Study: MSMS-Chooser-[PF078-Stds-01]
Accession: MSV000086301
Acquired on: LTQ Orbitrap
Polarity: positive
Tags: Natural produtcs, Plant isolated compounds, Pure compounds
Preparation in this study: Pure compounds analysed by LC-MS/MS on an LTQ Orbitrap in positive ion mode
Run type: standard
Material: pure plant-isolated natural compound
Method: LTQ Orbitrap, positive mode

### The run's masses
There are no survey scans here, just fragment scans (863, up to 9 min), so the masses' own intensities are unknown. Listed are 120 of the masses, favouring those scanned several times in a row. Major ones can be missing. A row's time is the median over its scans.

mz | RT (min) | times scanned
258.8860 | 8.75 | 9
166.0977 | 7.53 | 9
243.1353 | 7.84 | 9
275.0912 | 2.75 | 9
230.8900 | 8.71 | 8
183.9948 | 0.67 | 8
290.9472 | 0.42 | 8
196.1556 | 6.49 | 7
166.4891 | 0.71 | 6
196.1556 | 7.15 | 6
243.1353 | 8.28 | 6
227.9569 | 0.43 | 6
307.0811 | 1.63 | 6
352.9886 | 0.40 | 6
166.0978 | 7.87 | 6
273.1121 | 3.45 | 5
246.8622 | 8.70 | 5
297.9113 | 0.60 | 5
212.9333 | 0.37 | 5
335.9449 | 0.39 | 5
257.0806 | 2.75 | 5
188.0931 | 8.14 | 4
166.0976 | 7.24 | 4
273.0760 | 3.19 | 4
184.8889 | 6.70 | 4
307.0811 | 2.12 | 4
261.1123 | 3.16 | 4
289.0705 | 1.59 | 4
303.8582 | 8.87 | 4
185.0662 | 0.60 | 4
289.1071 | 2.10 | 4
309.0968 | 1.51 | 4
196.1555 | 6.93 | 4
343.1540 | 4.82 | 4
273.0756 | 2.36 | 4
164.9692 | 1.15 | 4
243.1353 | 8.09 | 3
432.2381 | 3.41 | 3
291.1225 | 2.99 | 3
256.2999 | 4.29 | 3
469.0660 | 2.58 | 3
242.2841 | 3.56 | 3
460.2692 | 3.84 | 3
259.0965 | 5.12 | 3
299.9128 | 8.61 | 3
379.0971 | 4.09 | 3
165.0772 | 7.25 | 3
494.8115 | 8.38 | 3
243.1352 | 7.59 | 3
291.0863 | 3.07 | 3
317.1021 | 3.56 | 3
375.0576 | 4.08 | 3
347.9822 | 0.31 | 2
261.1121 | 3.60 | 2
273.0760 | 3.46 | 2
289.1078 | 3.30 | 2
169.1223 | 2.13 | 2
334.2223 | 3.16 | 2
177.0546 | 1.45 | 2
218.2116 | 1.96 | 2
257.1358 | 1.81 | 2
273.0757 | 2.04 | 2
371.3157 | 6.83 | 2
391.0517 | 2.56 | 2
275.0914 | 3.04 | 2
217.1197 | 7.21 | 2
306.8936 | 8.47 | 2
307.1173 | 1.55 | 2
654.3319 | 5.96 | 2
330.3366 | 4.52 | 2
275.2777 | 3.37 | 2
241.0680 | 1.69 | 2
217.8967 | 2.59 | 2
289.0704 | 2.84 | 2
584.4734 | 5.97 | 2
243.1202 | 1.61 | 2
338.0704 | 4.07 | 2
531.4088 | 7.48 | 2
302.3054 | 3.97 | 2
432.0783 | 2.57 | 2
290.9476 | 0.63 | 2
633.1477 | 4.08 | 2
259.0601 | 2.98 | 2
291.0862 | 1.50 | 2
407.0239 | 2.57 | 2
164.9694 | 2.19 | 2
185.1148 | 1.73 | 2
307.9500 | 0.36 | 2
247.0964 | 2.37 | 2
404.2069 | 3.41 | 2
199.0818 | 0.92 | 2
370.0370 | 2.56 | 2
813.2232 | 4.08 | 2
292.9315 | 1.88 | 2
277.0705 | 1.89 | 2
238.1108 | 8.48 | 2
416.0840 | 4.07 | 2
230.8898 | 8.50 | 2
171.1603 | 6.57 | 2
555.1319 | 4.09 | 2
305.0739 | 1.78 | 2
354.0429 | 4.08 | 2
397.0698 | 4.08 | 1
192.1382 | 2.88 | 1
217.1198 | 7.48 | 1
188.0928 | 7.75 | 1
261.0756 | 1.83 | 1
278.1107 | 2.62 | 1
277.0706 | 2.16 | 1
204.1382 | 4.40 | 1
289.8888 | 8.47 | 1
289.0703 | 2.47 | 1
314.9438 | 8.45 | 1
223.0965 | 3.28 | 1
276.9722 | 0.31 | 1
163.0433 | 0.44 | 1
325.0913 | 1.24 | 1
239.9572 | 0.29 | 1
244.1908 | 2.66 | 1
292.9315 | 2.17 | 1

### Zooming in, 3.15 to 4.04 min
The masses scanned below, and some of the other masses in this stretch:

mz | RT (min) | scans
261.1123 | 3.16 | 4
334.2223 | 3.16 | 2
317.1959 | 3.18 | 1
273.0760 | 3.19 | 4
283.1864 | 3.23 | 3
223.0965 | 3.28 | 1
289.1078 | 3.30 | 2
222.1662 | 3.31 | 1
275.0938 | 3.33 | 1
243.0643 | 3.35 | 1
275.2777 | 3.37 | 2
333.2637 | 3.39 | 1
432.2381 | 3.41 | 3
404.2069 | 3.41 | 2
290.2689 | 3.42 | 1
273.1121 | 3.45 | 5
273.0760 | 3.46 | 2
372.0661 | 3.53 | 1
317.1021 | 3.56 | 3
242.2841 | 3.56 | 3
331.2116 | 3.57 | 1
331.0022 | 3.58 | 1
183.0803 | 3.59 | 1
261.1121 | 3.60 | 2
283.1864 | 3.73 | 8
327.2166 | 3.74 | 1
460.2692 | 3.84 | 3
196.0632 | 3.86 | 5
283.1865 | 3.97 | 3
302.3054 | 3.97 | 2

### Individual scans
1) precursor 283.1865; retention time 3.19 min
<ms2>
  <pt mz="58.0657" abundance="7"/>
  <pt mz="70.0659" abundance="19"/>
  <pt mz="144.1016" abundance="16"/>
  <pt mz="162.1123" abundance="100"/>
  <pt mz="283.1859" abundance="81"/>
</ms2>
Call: Likely Bis-tris propane, OCC(CO)(CO)NCCCNC(CO)(CO)CO (C11H26N2O6, [M+H]+). (p = 0.73). Likely class: Organonitrogen compounds.
Peak assignments: m/z 58.0657 C3H8N+; m/z 70.0659 C4H8N+; m/z 144.1016 C7H14NO2+; m/z 162.1123 C7H16NO3+ (*CCCNC(CO)(CO)CO); m/z 283.1859 C11H27N2O6+ precursor
Chance of each structure for C11H26N2O6 [M+H]+: Bis-tris propane, OCC(CO)(CO)NCCCNC(CO)(CO)CO (73%); something else (27%)

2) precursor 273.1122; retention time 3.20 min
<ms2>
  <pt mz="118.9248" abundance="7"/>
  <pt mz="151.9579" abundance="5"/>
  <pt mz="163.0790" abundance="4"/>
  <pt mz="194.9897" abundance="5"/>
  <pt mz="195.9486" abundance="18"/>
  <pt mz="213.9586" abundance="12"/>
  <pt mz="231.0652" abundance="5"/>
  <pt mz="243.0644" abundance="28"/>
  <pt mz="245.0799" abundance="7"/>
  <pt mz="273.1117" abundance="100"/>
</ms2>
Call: Ion C16H17O4+, likely [M+H]+ of C16H16O4; structure open.

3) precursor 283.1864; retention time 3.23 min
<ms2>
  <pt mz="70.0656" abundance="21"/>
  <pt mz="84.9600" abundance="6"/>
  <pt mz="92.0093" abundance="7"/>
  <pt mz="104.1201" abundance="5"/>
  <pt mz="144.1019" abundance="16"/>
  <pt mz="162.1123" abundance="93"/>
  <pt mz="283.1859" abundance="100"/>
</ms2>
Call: Likely Bis-tris propane, OCC(CO)(CO)NCCCNC(CO)(CO)CO (C11H26N2O6, [M+H]+). (p = 0.72). Likely class: Organonitrogen compounds.
Peak assignments: m/z 70.0656 C4H8N+; m/z 144.1019 C7H14NO2+; m/z 162.1123 C7H16NO3+ (*CCCNC(CO)(CO)CO); m/z 283.1859 C11H27N2O6+ precursor
Chance of each structure for C11H26N2O6 [M+H]+: Bis-tris propane, OCC(CO)(CO)NCCCNC(CO)(CO)CO (72%); something else (28%)

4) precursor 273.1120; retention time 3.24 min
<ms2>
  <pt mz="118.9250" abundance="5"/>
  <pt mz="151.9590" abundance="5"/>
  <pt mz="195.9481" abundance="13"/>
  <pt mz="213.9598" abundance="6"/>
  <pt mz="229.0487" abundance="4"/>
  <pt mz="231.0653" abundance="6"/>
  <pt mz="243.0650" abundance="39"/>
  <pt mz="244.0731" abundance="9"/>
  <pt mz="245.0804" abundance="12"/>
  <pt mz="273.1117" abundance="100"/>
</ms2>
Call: Ion C16H17O4+, likely [M+H]+ of C16H16O4; structure open. (p = 0.91).
Peak assignments: m/z 229.0487 C13H9O4+; m/z 231.0653 C13H11O4+; m/z 243.0650 C14H11O4+; m/z 244.0731 C14H12O4+•; m/z 245.0804 C14H13O4+; m/z 273.1117 C16H17O4+ precursor

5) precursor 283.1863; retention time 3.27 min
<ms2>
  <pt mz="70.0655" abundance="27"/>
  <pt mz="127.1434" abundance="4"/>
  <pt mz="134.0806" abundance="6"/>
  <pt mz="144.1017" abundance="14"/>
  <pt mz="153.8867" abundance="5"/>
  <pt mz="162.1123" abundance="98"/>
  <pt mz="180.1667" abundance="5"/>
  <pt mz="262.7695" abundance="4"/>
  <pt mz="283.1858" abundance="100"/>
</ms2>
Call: Likely Bis-tris propane, OCC(CO)(CO)NCCCNC(CO)(CO)CO (C11H26N2O6, [M+H]+). (p = 0.72). Likely class: Organonitrogen compounds.
Peak assignments: m/z 70.0655 C4H8N+; m/z 134.0806 C5H12NO3+ (*CNC(CO)(CO)CO); m/z 144.1017 C7H14NO2+; m/z 162.1123 C7H16NO3+ (*CCCNC(CO)(CO)CO); m/z 283.1858 C11H27N2O6+ precursor
Chance of each structure for C11H26N2O6 [M+H]+: Bis-tris propane, OCC(CO)(CO)NCCCNC(CO)(CO)CO (72%); something else (28%)

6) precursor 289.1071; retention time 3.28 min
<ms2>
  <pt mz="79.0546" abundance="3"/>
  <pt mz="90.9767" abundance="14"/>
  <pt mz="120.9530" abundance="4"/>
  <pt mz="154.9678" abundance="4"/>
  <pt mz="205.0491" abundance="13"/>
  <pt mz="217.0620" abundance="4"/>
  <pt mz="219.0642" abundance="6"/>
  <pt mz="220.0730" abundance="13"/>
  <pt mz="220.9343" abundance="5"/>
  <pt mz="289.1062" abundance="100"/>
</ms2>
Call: Tentative composition C16H17O5+. (p = 0.51).
Peak assignments: m/z 79.0546 C6H7+; m/z 205.0491 C11H9O4+; m/z 219.0642 C12H11O4+; m/z 220.0730 C12H12O4+•; m/z 289.1062 C16H17O5+ precursor

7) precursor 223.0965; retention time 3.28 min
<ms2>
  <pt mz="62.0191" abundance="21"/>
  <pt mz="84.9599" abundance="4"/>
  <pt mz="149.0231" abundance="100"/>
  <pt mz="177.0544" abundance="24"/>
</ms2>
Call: Diethyl phthalate, CCOC(=O)c1ccccc1C(=O)OCC; C12H14O4, [M+H]+. No standard was run. (p = 0.90). Likely class: Benzene and substituted derivatives.
Peak assignments: m/z 149.0231 C8H5O3+; m/z 177.0544 C10H9O3+
Chance of each structure for C12H14O4 [M+H]+: Diethyl phthalate, CCOC(=O)c1ccccc1C(=O)OCC (90%); 3,3-diethoxy-2-benzofuran-1-one, CCOC1(OCC)OC(=O)c2ccccc21 (5%); something else (5%)

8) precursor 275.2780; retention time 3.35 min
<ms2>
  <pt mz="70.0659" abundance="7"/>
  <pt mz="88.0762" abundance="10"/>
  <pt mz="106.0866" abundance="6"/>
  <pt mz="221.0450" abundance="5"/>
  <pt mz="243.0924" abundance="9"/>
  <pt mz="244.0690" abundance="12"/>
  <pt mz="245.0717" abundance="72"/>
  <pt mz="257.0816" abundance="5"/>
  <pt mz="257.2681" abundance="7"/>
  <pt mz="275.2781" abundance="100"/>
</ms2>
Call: Small ions: 70.0659 C4H8N+.

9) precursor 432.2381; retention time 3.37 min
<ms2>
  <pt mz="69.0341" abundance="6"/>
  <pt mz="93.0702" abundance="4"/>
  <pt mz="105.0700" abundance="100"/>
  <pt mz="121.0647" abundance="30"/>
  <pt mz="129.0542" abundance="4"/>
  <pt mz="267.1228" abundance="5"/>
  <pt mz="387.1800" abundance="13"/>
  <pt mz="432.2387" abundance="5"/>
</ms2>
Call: Tentative composition C24H34NO6+. (p = 0.85).
Peak assignments: m/z 69.0341 C4H5O+; m/z 93.0702 C7H9+; m/z 105.0700 C8H9+; m/z 121.0647 C8H9O+; m/z 129.0542 C6H9O3+; m/z 267.1228 C14H19O5+; m/z 387.1800 C22H27O6+; m/z 432.2387 C24H34NO6+ precursor

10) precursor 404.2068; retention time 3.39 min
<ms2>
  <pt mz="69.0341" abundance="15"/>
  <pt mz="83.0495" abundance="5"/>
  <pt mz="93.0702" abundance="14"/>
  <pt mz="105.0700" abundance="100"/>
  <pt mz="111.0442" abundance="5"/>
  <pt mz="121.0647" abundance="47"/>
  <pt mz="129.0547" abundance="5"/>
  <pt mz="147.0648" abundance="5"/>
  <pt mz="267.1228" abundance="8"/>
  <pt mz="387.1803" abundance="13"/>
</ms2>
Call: Ion C22H30NO6+, likely [M+NH4]+ of C22H26O6; structure open. (p = 0.97).
Peak assignments: m/z 69.0341 C4H5O+; m/z 83.0495 C5H7O+; m/z 93.0702 C7H9+; m/z 105.0700 C8H9+; m/z 111.0442 C6H7O2+; m/z 121.0647 C8H9O+; m/z 129.0547 C6H9O3+; m/z 147.0648 C6H11O4+; m/z 267.1228 C14H19O5+; m/z 387.1803 C22H27O6+
Chance of each structure for C22H26O6 [M+NH4]+: Cc1ccc(C2OC3COC(c4ccc(C)cc4)OC3C(C(O)CO)O2)cc1 (47%); Cc1ccc(C2OCC(C(O)C(O)C3COC(c4ccc(C)cc4)O3)O2)cc1 (9%); Cc1ccccc1C1OC2COC(c3ccccc3C)OC2C(C(O)CO)O1 (4%); Cc1ccc(C2OCC(C3OC(c4ccc(C)cc4)OC3C(O)CO)O2)cc1 (3%); something else (37%)

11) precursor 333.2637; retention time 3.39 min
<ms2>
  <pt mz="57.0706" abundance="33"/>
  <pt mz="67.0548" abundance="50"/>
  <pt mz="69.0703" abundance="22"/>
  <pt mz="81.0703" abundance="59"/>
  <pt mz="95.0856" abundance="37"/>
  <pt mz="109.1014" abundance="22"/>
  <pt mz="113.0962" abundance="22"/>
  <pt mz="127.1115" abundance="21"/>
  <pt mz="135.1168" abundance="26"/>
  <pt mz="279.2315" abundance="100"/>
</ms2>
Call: Ion C18H37O5+, likely [M+H]+ of C18H36O5; structure open. (p = 0.95). Likely class: Fatty Acyls.
Peak assignments: m/z 57.0706 C4H9+; m/z 67.0548 C5H7+; m/z 69.0703 C5H9+; m/z 81.0703 C6H9+; m/z 95.0856 C7H11+; m/z 109.1014 C8H13+; m/z 113.0962 C7H13O+; m/z 127.1115 C8H15O+; m/z 135.1168 C10H15+; m/z 279.2315 C18H31O2+
Chance of each structure for C18H36O5 [M+H]+: CCCCCC(O)C(O)CC(O)CCCCCCCCC(=O)O (in silico) (5%); 9,10,13-trihydroxystearic acid, CCCCCC(O)CCC(O)C(O)CCCCCCCC(=O)O (4%); 9,12,13-trihydroxyoctadecanoic acid, CCCCCC(O)C(O)CCC(O)CCCCCCCC(=O)O (in silico) (3%); something else (88%)

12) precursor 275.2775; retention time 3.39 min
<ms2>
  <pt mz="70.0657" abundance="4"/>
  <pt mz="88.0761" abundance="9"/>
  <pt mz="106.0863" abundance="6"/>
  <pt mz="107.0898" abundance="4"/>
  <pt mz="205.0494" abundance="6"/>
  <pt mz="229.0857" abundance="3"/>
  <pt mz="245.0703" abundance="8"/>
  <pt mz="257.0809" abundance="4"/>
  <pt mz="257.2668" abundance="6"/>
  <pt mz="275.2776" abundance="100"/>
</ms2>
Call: Precursor loses H2O to 257.2668. Small ions: 70.0657 C4H8N+. Commonly read as 70.0657 (proline immonium), though other structures fit.

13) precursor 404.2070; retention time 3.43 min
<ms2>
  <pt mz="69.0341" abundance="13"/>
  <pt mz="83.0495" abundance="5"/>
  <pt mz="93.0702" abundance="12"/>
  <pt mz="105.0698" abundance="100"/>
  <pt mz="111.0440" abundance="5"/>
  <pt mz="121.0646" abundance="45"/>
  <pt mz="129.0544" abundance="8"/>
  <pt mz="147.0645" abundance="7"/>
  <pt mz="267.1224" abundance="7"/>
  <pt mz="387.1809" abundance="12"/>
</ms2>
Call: Ion C22H30NO6+, likely [M+NH4]+ of C22H26O6; structure open. (p = 0.97).
Peak assignments: m/z 69.0341 C4H5O+; m/z 83.0495 C5H7O+; m/z 93.0702 C7H9+; m/z 105.0698 C8H9+; m/z 111.0440 C6H7O2+; m/z 121.0646 C8H9O+; m/z 129.0544 C6H9O3+; m/z 147.0645 C6H11O4+; m/z 267.1224 C14H19O5+; m/z 387.1809 C22H27O6+
Chance of each structure for C22H26O6 [M+NH4]+: Cc1ccc(C2OC3COC(c4ccc(C)cc4)OC3C(C(O)CO)O2)cc1 (47%); Cc1ccc(C2OCC(C(O)C(O)C3COC(c4ccc(C)cc4)O3)O2)cc1 (9%); Cc1ccccc1C1OC2COC(c3ccccc3C)OC2C(C(O)CO)O1 (4%); Cc1ccc(C2OCC(C3OC(c4ccc(C)cc4)OC3C(O)CO)O2)cc1 (3%); something else (37%)

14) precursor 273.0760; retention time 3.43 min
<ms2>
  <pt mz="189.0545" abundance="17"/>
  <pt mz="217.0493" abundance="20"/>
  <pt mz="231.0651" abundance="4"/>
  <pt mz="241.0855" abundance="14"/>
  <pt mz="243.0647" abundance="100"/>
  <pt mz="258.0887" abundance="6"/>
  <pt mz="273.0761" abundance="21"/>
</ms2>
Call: Ion C15H13O5+, likely [M+H]+ of C15H12O5; structure open. (p = 0.98).
Peak assignments: m/z 189.0545 C11H9O3+; m/z 217.0493 C12H9O4+; m/z 231.0651 C13H11O4+; m/z 243.0647 C14H11O4+; m/z 273.0761 C15H13O5+ precursor

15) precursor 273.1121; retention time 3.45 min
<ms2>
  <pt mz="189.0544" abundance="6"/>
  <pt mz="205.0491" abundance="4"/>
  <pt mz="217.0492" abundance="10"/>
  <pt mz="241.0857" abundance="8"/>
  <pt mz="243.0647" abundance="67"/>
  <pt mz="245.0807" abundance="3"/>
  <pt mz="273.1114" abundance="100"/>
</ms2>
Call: Ion C16H17O4+, likely [M+H]+ of C16H16O4; structure open. (p = 0.97).
Peak assignments: m/z 189.0544 C11H9O3+; m/z 205.0491 C11H9O4+; m/z 217.0492 C12H9O4+; m/z 241.0857 C15H13O3+; m/z 243.0647 C14H11O4+; m/z 245.0807 C14H13O4+; m/z 273.1114 C16H17O4+ precursor
Chance of each structure for C16H16O4 [M+H]+: Perforatin A, COc1cc2c(c3oc(C)cc(=O)c13)C=CC(C)(C)O2 (15%); COc1c2c(cc3oc(C)cc(=O)c13)OC(C)(C)C=C2 (in silico) (12%); 5-methoxy-2,2,8-trimethylpyrano[2,3-f]chromen-10-one, COc1cc2oc(C)cc(=O)c2c2c1C=CC(C)(C)O2 (11%); 5-hydroxy-2,3,8,8-tetramethylpyrano[2,3-h]chromen-4-one, Cc1oc2c3c(cc(O)c2c(=O)c1C)OC(C)(C)C=C3 (4%); something else (58%)

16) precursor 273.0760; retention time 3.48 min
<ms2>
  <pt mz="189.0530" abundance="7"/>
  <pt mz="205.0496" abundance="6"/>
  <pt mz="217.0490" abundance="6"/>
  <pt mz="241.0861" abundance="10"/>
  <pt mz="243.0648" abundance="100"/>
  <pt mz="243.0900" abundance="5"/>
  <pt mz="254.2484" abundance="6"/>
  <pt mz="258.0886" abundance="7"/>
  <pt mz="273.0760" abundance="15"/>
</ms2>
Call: Ion C15H13O5+, likely [M+H]+ of C15H12O5; structure open. (p = 0.97).
Peak assignments: m/z 205.0496 C11H9O4+; m/z 217.0490 C12H9O4+; m/z 243.0648 C14H11O4+; m/z 273.0760 C15H13O5+ precursor

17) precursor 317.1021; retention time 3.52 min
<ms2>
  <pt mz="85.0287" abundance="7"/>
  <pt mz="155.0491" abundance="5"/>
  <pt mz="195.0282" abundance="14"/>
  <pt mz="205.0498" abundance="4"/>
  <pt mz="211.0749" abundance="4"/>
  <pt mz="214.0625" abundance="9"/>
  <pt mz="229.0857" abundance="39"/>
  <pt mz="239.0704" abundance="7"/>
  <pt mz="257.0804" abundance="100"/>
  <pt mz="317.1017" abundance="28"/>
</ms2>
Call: Ion C17H17O6+; neutral C17H16O6, RDBE 10; structure open.
Peak assignments: m/z 85.0287 C4H5O2+; m/z 155.0491 C11H7O+; m/z 195.0282 C9H7O5+; m/z 205.0498 C11H9O4+; m/z 211.0749 C14H11O2+; m/z 229.0857 C14H13O3+; m/z 239.0704 C15H11O3+; m/z 257.0804 C15H13O4+; m/z 317.1017 C17H17O6+ precursor

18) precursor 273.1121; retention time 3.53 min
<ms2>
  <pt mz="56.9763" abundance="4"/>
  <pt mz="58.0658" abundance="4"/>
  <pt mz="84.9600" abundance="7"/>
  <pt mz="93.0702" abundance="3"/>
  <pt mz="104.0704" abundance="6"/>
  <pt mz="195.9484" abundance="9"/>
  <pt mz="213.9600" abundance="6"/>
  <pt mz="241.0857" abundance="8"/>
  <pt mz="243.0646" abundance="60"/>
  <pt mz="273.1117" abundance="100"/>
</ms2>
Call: The ion is C16H17O4+. (p = 0.94).
Peak assignments: m/z 93.0702 C7H9+; m/z 241.0857 C15H13O3+; m/z 243.0646 C14H11O4+; m/z 273.1117 C16H17O4+ precursor
Chance of each structure for C16H16O4 [M+H]+: Perforatin A, COc1cc2c(c3oc(C)cc(=O)c13)C=CC(C)(C)O2 (11%); 5-methoxy-2,2,8-trimethylpyrano[2,3-f]chromen-10-one, COc1cc2oc(C)cc(=O)c2c2c1C=CC(C)(C)O2 (5%); something else (84%)

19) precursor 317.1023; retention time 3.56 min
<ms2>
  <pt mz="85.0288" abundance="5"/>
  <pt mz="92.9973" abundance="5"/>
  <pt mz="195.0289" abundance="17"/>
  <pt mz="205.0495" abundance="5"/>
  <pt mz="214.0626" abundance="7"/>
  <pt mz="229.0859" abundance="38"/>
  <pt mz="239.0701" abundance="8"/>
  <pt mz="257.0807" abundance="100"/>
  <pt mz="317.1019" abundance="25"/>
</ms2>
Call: Level 4: C17H16O6 | [M+H]+.
Peak assignments: m/z 85.0288 C4H5O2+; m/z 195.0289 C9H7O5+; m/z 205.0495 C11H9O4+; m/z 229.0859 C14H13O3+; m/z 239.0701 C15H11O3+; m/z 257.0807 C15H13O4+; m/z 317.1019 C17H17O6+ precursor

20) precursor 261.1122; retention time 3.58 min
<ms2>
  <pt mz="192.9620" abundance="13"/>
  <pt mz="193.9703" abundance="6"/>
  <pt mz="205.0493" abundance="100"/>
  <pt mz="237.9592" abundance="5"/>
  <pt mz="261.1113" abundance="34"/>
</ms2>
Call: Ion C15H17O4+, likely [M+H]+ of C15H16O4; structure open. (p = 0.98).
Peak assignments: m/z 205.0493 C11H9O4+; m/z 261.1113 C15H17O4+ precursor
Chance of each structure for C15H16O4 [M+H]+: Peucenin, CC(C)=CCc1c(O)cc2oc(C)cc(=O)c2c1O (13%); something else (87%)

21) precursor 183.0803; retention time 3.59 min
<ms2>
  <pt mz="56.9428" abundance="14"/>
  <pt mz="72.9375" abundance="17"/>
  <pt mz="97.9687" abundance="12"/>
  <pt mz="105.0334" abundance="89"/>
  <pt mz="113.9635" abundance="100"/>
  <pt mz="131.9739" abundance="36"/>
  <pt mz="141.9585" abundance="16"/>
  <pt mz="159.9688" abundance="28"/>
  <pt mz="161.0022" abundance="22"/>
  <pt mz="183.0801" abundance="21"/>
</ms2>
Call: Tentative composition C13H11O+. Some main peaks are unassigned, so the spectrum may be mixed.

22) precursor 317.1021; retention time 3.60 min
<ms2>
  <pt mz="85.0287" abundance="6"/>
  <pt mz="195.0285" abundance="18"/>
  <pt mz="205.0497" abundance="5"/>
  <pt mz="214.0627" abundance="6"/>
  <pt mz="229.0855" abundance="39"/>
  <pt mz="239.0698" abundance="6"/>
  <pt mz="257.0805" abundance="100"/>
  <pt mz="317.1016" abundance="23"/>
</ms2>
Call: Precursor loses C2H4O2 to 257.0805. Small ions: 85.0287 C4H5O2+.

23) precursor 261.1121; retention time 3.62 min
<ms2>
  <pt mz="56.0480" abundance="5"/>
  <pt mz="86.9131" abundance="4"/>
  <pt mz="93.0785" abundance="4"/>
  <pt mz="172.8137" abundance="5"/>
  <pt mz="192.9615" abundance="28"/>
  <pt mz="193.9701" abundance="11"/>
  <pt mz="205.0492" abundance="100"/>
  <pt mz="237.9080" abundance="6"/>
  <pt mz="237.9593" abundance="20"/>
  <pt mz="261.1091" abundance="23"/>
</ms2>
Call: Ion C15H17O4+, likely [M+H]+ of C15H16O4; structure open. (p = 0.97).
Peak assignments: m/z 205.0492 C11H9O4+; m/z 261.1091 C15H17O4+ precursor
Chance of each structure for C15H16O4 [M+H]+: Peucenin, CC(C)=CCc1c(O)cc2oc(C)cc(=O)c2c1O (13%); something else (87%)

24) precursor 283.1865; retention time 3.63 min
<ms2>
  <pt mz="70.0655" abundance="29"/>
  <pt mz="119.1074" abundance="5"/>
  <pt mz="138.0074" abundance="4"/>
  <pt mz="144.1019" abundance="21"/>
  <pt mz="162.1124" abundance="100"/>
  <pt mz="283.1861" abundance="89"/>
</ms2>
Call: Likely Bis-tris propane, OCC(CO)(CO)NCCCNC(CO)(CO)CO (C11H26N2O6, [M+H]+). (p = 0.73).
Peak assignments: m/z 70.0655 C4H8N+; m/z 119.1074 C6H15O2+; m/z 144.1019 C7H14NO2+; m/z 162.1124 C7H16NO3+ (*CCCNC(CO)(CO)CO); m/z 283.1861 C11H27N2O6+ precursor
Chance of each structure for C11H26N2O6 [M+H]+: Bis-tris propane, OCC(CO)(CO)NCCCNC(CO)(CO)CO (73%); something else (27%)

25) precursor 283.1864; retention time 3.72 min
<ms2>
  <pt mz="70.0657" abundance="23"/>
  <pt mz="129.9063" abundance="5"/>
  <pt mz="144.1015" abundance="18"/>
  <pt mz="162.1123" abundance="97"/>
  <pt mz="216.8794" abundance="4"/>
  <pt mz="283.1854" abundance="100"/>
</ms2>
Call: Likely Bis-tris propane, OCC(CO)(CO)NCCCNC(CO)(CO)CO (C11H26N2O6, [M+H]+). (p = 0.73). Likely class: Organonitrogen compounds.
Peak assignments: m/z 70.0657 C4H8N+; m/z 144.1015 C7H14NO2+; m/z 162.1123 C7H16NO3+ (*CCCNC(CO)(CO)CO); m/z 283.1854 C11H27N2O6+ precursor
Chance of each structure for C11H26N2O6 [M+H]+: Bis-tris propane, OCC(CO)(CO)NCCCNC(CO)(CO)CO (73%); something else (27%)

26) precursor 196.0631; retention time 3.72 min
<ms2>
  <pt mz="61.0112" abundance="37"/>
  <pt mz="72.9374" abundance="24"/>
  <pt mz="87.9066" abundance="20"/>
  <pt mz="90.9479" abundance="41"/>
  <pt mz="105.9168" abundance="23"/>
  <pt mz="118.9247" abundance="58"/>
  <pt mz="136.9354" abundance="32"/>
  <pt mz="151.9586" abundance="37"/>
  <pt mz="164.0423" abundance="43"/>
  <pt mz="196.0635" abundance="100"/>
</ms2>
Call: Tentative composition C6H14NO4S+. This scan alone may not settle the call. Some main peaks are unassigned, so the spectrum may be mixed.

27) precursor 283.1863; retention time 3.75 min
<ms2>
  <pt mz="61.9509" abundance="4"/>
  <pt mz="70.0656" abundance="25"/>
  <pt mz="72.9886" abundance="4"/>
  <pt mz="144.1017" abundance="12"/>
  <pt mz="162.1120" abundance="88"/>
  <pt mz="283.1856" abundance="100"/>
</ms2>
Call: Likely Bis-tris propane, OCC(CO)(CO)NCCCNC(CO)(CO)CO (C11H26N2O6, [M+H]+). (p = 0.73).
Peak assignments: m/z 70.0656 C4H8N+; m/z 144.1017 C7H14NO2+; m/z 162.1120 C7H16NO3+ (*CCCNC(CO)(CO)CO); m/z 283.1856 C11H27N2O6+ precursor
Chance of each structure for C11H26N2O6 [M+H]+: Bis-tris propane, OCC(CO)(CO)NCCCNC(CO)(CO)CO (73%); something else (27%)

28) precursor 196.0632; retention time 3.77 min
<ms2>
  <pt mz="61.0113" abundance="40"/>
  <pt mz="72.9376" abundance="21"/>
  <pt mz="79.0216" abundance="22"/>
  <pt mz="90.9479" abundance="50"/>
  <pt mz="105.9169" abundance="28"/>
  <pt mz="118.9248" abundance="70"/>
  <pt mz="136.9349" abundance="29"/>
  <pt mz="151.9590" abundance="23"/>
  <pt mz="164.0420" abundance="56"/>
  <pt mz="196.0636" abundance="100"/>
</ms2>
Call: Tentative composition C6H14NO4S+. This scan alone may not settle the call. Some main peaks are unassigned, so the spectrum may be mixed.

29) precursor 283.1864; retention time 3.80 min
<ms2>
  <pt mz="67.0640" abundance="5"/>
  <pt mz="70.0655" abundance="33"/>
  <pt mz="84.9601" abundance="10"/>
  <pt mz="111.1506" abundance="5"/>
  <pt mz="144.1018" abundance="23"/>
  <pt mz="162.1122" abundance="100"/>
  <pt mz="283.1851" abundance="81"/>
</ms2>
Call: Likely Bis-tris propane, OCC(CO)(CO)NCCCNC(CO)(CO)CO (C11H26N2O6, [M+H]+). (p = 0.72). Likely class: Organonitrogen compounds.
Peak assignments: m/z 70.0655 C4H8N+; m/z 144.1018 C7H14NO2+; m/z 162.1122 C7H16NO3+ (*CCCNC(CO)(CO)CO); m/z 283.1851 C11H27N2O6+ precursor
Chance of each structure for C11H26N2O6 [M+H]+: Bis-tris propane, OCC(CO)(CO)NCCCNC(CO)(CO)CO (72%); something else (28%)

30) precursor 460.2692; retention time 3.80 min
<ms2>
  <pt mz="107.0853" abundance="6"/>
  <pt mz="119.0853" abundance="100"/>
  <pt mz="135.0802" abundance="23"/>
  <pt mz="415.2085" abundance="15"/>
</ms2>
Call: Small ions: 119.0853 C9H11+, 107.0853 C8H11+. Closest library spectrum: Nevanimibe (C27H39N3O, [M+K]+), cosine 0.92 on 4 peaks; too weak to name it.

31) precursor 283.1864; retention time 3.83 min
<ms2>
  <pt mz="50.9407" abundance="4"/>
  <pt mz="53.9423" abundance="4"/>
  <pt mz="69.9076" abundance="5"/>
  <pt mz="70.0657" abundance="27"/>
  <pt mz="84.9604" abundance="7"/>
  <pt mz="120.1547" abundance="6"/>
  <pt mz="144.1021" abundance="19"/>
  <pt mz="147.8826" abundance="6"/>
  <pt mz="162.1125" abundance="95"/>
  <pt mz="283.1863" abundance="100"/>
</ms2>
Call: Likely Bis-tris propane, OCC(CO)(CO)NCCCNC(CO)(CO)CO (C11H26N2O6, [M+H]+). (p = 0.72). Likely class: Organonitrogen compounds.
Peak assignments: m/z 70.0657 C4H8N+; m/z 144.1021 C7H14NO2+; m/z 162.1125 C7H16NO3+ (*CCCNC(CO)(CO)CO); m/z 283.1863 C11H27N2O6+ precursor
Chance of each structure for C11H26N2O6 [M+H]+: Bis-tris propane, OCC(CO)(CO)NCCCNC(CO)(CO)CO (72%); something else (28%)

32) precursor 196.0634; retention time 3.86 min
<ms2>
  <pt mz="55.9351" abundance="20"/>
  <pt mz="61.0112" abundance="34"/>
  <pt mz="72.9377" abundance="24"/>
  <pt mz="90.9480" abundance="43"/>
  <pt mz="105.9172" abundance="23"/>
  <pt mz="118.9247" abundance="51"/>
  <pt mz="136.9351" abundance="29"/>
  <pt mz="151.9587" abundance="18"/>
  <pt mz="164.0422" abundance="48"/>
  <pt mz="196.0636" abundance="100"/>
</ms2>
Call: Tentative composition C6H14NO4S+. This scan alone may not settle the call. Some main peaks are unassigned, so the spectrum may be mixed.

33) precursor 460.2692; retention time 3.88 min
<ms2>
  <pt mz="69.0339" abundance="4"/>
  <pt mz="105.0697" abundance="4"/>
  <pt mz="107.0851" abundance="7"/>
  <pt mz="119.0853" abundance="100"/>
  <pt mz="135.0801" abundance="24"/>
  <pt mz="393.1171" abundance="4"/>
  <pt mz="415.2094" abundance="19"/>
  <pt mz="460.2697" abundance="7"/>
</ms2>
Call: Precursor loses C2H7N to 415.2094. Formula candidates: C26H38NO6+, score 0.52. Assuming C26H38NO6+: fragments: 415.2094 C24H31O6+, 135.0801 C9H11O+, 119.0853 C9H11+, 107.0851 C8H11+, 105.0697 C8H9+, 69.0339 C4H5O+. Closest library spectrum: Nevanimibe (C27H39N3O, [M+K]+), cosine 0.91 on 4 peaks; too weak to name it.

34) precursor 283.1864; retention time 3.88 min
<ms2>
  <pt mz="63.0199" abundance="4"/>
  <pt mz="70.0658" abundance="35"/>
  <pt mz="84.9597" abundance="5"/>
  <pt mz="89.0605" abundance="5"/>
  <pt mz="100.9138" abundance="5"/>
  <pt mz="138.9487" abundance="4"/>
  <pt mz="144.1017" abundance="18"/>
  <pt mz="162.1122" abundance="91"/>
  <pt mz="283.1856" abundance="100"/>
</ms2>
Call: Likely Bis-tris propane, OCC(CO)(CO)NCCCNC(CO)(CO)CO (C11H26N2O6, [M+H]+). (p = 0.72). Likely class: Organonitrogen compounds.
Peak assignments: m/z 70.0658 C4H8N+; m/z 89.0605 C4H9O2+; m/z 144.1017 C7H14NO2+; m/z 162.1122 C7H16NO3+ (*CCCNC(CO)(CO)CO); m/z 283.1856 C11H27N2O6+ precursor
Chance of each structure for C11H26N2O6 [M+H]+: Bis-tris propane, OCC(CO)(CO)NCCCNC(CO)(CO)CO (72%); something else (28%)

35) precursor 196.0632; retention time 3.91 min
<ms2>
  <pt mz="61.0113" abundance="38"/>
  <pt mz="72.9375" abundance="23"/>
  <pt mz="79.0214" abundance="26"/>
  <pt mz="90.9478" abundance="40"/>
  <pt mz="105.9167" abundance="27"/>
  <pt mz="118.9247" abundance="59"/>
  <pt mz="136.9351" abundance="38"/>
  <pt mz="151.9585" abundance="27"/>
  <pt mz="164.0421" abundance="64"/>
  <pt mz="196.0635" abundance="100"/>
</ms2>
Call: Tentative composition C6H14NO4S+. This scan alone may not settle the call. Some main peaks are unassigned, so the spectrum may be mixed.

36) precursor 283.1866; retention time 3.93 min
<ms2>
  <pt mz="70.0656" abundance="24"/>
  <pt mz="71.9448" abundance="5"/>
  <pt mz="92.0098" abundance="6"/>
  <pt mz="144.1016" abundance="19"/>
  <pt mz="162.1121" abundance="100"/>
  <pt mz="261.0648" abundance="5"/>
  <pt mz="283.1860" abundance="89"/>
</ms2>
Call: Likely Bis-tris propane, OCC(CO)(CO)NCCCNC(CO)(CO)CO (C11H26N2O6, [M+H]+). (p = 0.73). Likely class: Organonitrogen compounds.
Peak assignments: m/z 70.0656 C4H8N+; m/z 144.1016 C7H14NO2+; m/z 162.1121 C7H16NO3+ (*CCCNC(CO)(CO)CO); m/z 283.1860 C11H27N2O6+ precursor
Chance of each structure for C11H26N2O6 [M+H]+: Bis-tris propane, OCC(CO)(CO)NCCCNC(CO)(CO)CO (73%); something else (27%)

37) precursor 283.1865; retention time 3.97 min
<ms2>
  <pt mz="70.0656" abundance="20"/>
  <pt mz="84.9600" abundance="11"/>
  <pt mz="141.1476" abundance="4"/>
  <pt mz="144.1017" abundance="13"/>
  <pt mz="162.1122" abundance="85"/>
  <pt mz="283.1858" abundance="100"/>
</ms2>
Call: Likely Bis-tris propane, OCC(CO)(CO)NCCCNC(CO)(CO)CO (C11H26N2O6, [M+H]+). (p = 0.72). Likely class: Organonitrogen compounds.
Peak assignments: m/z 70.0656 C4H8N+; m/z 144.1017 C7H14NO2+; m/z 162.1122 C7H16NO3+ (*CCCNC(CO)(CO)CO); m/z 283.1858 C11H27N2O6+ precursor
Chance of each structure for C11H26N2O6 [M+H]+: Bis-tris propane, OCC(CO)(CO)NCCCNC(CO)(CO)CO (72%); something else (28%)

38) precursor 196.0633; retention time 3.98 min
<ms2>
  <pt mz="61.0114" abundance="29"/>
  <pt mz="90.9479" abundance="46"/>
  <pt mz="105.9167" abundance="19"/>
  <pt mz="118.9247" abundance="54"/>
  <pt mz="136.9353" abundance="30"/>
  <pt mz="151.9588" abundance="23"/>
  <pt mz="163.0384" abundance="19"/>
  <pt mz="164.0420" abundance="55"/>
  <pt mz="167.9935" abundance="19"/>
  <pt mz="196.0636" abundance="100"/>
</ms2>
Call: Tentative composition C6H14NO4S+. This spectrum alone may not be enough to confirm it. Some main peaks are unassigned, so the spectrum may be mixed.

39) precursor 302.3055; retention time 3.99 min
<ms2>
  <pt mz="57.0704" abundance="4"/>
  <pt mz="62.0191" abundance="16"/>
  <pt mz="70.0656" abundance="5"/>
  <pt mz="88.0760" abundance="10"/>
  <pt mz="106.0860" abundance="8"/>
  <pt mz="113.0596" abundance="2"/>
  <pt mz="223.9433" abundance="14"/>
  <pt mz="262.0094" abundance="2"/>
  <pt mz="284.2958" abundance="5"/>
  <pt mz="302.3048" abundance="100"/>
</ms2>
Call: The ion is C18H40NO2+.

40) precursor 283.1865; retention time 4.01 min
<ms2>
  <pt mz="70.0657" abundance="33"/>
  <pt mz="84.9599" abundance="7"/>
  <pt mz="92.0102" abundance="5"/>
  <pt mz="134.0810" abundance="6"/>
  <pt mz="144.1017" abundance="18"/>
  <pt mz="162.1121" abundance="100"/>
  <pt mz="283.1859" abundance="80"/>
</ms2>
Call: Likely Bis-tris propane, OCC(CO)(CO)NCCCNC(CO)(CO)CO (C11H26N2O6, [M+H]+). (p = 0.72). Likely class: Organonitrogen compounds.
Peak assignments: m/z 70.0657 C4H8N+; m/z 134.0810 C5H12NO3+ (*CNC(CO)(CO)CO); m/z 144.1017 C7H14NO2+; m/z 162.1121 C7H16NO3+ (*CCCNC(CO)(CO)CO); m/z 283.1859 C11H27N2O6+ precursor
Chance of each structure for C11H26N2O6 [M+H]+: Bis-tris propane, OCC(CO)(CO)NCCCNC(CO)(CO)CO (72%); something else (28%)

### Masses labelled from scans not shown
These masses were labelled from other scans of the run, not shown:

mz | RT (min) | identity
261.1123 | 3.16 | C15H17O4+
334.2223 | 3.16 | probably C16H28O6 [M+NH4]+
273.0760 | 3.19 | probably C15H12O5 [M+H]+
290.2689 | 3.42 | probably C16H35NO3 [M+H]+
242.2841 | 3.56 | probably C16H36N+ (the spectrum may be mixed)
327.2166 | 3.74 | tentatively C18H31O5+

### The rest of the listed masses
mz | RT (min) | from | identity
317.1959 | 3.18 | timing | probably [M+H]+ of the molecule that gives 334.2223 (C16H28O6)
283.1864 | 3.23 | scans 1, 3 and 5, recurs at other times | likely Bis-tris propane, C11H26N2O6 [M+H]+, usually a lab contaminant (perhaps background, or a peak's tail)
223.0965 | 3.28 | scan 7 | Diethyl phthalate, C12H14O4 [M+H]+, usually a lab contaminant
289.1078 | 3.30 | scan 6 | tentatively C16H17O5+
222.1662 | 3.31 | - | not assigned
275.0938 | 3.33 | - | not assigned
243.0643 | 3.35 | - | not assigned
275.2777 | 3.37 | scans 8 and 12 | not assigned
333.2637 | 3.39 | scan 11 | probably C18H36O5 [M+H]+
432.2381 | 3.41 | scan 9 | tentatively C24H34NO6+
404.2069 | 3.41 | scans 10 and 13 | probably C22H26O6 [M+NH4]+
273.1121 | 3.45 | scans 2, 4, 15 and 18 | probably C16H16O4 [M+H]+
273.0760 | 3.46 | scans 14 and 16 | probably C15H12O5 [M+H]+
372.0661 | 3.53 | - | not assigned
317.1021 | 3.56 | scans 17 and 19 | probably C17H16O6 [M+H]+
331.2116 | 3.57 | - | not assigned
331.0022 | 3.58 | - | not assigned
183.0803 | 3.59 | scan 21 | tentatively C13H11O+ (the spectrum may be mixed)
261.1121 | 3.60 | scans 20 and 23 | probably C15H16O4 [M+H]+
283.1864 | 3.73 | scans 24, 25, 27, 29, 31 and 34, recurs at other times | likely Bis-tris propane, C11H26N2O6 [M+H]+, usually a lab contaminant (perhaps background, or a peak's tail)
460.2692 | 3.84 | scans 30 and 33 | not assigned
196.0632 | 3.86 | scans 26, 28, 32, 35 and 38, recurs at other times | tentatively C6H14NO4S+ (the spectrum may be mixed) (perhaps background, or a peak's tail)
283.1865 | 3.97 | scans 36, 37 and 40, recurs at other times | likely Bis-tris propane, C11H26N2O6 [M+H]+, usually a lab contaminant (perhaps background, or a peak's tail)
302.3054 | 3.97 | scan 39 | probably C18H40NO2+

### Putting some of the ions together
- At 3.16 min, 2 masses probably come from one molecule, C16H28O6: 334.2223 [M+NH4]+ and 317.1959 [M+H]+.